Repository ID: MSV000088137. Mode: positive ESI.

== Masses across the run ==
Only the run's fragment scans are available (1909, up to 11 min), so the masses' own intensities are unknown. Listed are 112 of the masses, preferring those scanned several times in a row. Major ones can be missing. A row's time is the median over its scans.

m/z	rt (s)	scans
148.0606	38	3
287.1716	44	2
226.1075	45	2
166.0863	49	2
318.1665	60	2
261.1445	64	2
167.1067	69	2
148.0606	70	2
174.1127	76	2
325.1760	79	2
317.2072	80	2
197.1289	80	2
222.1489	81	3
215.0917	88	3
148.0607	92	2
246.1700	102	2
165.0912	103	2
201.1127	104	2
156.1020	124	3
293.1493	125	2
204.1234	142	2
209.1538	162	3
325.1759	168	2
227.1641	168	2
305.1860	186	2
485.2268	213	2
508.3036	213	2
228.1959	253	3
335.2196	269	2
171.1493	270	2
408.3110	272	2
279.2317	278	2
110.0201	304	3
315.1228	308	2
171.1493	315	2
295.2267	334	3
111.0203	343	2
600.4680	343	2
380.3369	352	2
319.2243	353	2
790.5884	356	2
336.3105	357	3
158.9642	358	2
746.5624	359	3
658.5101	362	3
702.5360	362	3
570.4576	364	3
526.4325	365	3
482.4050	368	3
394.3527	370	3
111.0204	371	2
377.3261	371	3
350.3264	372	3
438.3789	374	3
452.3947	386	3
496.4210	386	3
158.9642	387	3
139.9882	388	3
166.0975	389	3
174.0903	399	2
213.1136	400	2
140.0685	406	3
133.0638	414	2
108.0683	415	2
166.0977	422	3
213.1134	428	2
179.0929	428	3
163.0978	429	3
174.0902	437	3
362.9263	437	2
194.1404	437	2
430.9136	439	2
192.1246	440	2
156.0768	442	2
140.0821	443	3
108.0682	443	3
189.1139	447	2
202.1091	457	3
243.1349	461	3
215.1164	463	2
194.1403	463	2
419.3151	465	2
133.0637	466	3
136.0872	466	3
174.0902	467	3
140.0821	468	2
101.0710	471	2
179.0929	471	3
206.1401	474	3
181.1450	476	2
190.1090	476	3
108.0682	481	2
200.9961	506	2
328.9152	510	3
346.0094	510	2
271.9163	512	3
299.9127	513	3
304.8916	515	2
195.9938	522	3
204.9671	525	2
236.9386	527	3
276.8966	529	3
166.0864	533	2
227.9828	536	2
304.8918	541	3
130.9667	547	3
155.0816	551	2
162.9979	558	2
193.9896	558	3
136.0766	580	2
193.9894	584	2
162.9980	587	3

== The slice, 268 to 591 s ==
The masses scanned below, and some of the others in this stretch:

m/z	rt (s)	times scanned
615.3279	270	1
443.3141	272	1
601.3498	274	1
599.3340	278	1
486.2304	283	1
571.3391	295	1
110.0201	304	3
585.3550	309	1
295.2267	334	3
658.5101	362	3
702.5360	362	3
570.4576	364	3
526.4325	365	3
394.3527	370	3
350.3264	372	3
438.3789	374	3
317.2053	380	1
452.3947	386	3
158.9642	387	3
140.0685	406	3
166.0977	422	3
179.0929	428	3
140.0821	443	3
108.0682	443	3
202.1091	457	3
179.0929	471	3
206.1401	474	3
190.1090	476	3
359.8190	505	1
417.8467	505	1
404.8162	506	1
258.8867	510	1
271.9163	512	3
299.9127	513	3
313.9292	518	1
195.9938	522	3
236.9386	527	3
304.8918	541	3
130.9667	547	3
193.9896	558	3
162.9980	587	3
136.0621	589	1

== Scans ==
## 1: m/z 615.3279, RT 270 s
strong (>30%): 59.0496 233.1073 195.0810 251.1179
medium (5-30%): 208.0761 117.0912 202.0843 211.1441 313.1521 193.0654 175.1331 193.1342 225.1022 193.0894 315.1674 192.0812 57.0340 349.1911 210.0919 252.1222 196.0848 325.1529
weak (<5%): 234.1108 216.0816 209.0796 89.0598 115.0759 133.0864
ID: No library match. Candidate ion formulas, none certain: C33H47N2O9+, score 0.31. By mass alone: 117.0912 C6H13O2+, 59.0496 C3H7O+, 57.0340 C3H5O+.

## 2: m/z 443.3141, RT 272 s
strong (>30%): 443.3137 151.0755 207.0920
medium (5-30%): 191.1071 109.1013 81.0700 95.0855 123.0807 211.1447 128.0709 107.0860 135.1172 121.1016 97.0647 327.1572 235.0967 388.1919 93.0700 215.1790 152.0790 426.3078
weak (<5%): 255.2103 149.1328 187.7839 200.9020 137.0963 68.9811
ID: Tentative composition C26H44NaO4+. This ion alone may not settle the call. Confidence 0.81.
Peaks:
81.0700 C6H9+
93.0700 C7H9+
95.0855 C7H11+
97.0647 C6H9O+
107.0860 C8H11+
109.1013 C8H13+
121.1016 C9H13+
123.0807 C8H11O+
135.1172 C10H15+
137.0963 C9H13O+
149.1328 C11H17+
151.0755 C9H11O2+
191.1071 C12H15O2+
215.1790 C16H23+
255.2103 C19H27+
443.3137 C26H44NaO4+ (precursor)

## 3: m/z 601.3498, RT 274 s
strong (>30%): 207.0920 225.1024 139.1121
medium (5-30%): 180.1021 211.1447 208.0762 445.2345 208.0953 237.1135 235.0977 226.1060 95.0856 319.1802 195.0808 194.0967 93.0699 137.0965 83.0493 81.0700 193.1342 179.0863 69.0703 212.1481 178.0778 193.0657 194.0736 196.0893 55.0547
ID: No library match. No formula scored well. By mass alone: 139.1121 C9H15O+, 137.0965 C9H13O+, 95.0856 C7H11+, 93.0699 C7H9+, 83.0493 C5H7O+, 81.0700 C6H9+, 69.0703 C5H9+, 55.0547 C4H7+.

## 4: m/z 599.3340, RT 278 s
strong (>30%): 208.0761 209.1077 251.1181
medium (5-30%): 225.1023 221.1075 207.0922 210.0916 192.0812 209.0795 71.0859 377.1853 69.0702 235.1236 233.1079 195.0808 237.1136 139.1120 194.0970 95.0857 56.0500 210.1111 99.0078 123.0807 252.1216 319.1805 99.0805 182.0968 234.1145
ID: Tentative composition C34H43N6O4+. Confidence 0.63.
Peaks:
56.0500 C3H6N+
69.0702 C5H9+
71.0859 C5H11+
95.0857 C7H11+
99.0078 C4H3O3+
99.0805 C6H11O+
123.0807 C8H11O+
139.1120 C9H15O+
182.0968 C13H12N+
192.0812 C14H10N+
194.0970 C14H12N+
195.0808 C14H11O+
207.0922 C14H11N2+
208.0761 C14H10NO+
209.1077 C14H13N2+
210.0916 C14H12NO+
221.1075 C15H13N2+
225.1023 C14H13N2O+
233.1079 C16H13N2+
235.1236 C16H15N2+
237.1136 C14H13N4+
251.1181 C16H15N2O+
319.1805 C21H23N2O+

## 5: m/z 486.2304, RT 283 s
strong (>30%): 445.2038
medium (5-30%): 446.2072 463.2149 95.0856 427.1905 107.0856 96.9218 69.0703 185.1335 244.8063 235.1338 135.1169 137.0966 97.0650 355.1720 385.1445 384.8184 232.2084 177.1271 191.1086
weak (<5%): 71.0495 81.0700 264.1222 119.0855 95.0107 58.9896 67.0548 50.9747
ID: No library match. No formula scored well. By mass alone: 137.0966 C9H13O+, 135.1169 C10H15+, 107.0856 C8H11+, 97.0650 C6H9O+, 95.0856 C7H11+, 69.0703 C5H9+.

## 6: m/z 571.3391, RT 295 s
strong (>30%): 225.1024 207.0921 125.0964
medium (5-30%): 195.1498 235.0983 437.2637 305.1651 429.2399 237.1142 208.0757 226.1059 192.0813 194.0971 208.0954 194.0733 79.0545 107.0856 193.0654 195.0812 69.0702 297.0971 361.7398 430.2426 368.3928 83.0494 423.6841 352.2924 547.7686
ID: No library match. No formula scored well. By mass alone: 125.0964 C8H13O+, 107.0856 C8H11+, 83.0494 C5H7O+, 79.0545 C6H7+, 69.0702 C5H9+.

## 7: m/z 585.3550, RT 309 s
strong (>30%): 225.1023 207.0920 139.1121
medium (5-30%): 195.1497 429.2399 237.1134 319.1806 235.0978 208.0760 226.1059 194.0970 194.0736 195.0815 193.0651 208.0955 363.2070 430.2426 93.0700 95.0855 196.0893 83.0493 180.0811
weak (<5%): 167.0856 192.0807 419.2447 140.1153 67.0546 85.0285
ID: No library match. No formula scored well. By mass alone: 139.1121 C9H15O+, 95.0855 C7H11+, 93.0700 C7H9+, 83.0493 C5H7O+.

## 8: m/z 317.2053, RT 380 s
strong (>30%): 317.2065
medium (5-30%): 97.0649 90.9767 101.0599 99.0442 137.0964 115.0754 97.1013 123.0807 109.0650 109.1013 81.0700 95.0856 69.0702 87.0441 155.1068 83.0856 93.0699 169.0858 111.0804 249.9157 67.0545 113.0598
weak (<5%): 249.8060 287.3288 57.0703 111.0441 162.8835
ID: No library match. No formula scored well. By mass alone: 155.1068 C9H15O2+, 115.0754 C6H11O2+, 113.0598 C6H9O2+, 111.0804 C7H11O+, 111.0441 C6H7O2+, 109.1013 C8H13+, 109.0650 C7H9O+, 101.0599 C5H9O2+, 99.0442 C5H7O2+, 97.1013 C7H13+, 97.0649 C6H9O+, 95.0856 C7H11+, 93.0699 C7H9+, 87.0441 C4H7O2+, 83.0856 C6H11+, 81.0700 C6H9+, 69.0702 C5H9+, 67.0545 C5H7+, 57.0703 C4H9+.

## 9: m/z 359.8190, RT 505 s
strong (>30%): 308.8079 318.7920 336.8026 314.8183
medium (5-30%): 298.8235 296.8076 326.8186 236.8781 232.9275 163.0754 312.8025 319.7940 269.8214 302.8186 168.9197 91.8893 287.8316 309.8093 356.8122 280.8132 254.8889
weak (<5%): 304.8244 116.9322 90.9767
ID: Likely inorganic or metal-containing ion. Confidence 0.80.

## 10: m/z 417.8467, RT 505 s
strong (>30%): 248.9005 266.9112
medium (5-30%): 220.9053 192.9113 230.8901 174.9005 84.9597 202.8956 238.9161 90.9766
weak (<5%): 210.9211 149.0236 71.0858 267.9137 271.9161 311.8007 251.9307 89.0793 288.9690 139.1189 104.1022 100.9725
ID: Likely inorganic or metal-containing ion. Confidence 0.80.

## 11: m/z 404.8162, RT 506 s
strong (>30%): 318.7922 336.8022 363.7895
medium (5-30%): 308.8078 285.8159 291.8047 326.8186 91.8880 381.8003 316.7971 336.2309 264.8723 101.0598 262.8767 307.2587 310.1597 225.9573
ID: Likely inorganic or metal-containing ion. Confidence 0.80.

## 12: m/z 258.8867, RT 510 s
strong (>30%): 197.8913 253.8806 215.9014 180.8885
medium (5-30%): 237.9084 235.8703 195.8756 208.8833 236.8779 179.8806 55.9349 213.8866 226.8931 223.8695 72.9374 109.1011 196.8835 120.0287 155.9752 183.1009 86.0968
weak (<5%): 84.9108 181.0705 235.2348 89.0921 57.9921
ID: Likely inorganic or metal-containing ion. Confidence 0.80.

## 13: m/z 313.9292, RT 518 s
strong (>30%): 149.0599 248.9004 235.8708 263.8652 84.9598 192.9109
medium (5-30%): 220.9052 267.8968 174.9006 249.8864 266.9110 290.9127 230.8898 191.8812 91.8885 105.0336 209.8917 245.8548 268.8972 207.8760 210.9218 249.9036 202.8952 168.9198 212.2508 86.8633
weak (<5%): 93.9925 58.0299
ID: Likely inorganic or metal-containing ion. Confidence 0.80.

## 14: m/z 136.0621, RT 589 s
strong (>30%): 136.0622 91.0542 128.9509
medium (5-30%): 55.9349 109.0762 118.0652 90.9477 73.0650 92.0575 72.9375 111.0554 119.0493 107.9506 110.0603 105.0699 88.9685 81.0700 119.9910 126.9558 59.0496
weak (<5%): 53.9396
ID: Tentative composition C5H6N5+.

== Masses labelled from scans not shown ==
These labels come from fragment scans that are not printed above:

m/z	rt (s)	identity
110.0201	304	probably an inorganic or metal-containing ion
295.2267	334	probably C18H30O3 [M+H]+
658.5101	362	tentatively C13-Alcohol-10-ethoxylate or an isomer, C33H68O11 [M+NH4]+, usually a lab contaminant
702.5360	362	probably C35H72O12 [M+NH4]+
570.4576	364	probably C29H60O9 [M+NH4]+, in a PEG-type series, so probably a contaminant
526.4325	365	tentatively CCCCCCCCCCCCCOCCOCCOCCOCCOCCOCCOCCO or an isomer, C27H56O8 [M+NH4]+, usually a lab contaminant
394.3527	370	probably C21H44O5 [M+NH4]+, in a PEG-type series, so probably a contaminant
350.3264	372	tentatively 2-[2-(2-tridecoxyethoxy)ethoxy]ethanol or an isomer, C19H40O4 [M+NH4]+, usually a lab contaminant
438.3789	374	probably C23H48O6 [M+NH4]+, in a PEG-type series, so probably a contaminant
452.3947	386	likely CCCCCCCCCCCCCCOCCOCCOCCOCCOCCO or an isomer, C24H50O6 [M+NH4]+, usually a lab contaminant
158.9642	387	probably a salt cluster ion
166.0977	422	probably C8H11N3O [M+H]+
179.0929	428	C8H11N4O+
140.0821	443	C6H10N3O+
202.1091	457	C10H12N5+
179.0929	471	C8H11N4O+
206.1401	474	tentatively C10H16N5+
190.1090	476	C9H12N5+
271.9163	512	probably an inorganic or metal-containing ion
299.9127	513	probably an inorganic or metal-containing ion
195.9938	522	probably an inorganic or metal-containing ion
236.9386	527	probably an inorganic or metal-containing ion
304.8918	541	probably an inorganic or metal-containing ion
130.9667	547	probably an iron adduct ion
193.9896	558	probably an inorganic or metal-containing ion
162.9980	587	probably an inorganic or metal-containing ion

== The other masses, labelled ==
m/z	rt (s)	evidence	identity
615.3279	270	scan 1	no label
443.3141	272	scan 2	tentatively C26H44NaO4+
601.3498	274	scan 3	no label
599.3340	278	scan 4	tentatively C34H43N6O4+
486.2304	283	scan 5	no label
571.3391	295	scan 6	no label
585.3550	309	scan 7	no label
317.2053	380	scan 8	no label
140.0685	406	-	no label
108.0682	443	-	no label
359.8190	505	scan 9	probably an inorganic or metal-containing ion
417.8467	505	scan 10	probably an inorganic or metal-containing ion
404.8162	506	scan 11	probably an inorganic or metal-containing ion
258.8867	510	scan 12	probably an inorganic or metal-containing ion
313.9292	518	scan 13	probably an inorganic or metal-containing ion
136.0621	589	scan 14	tentatively C5H6N5+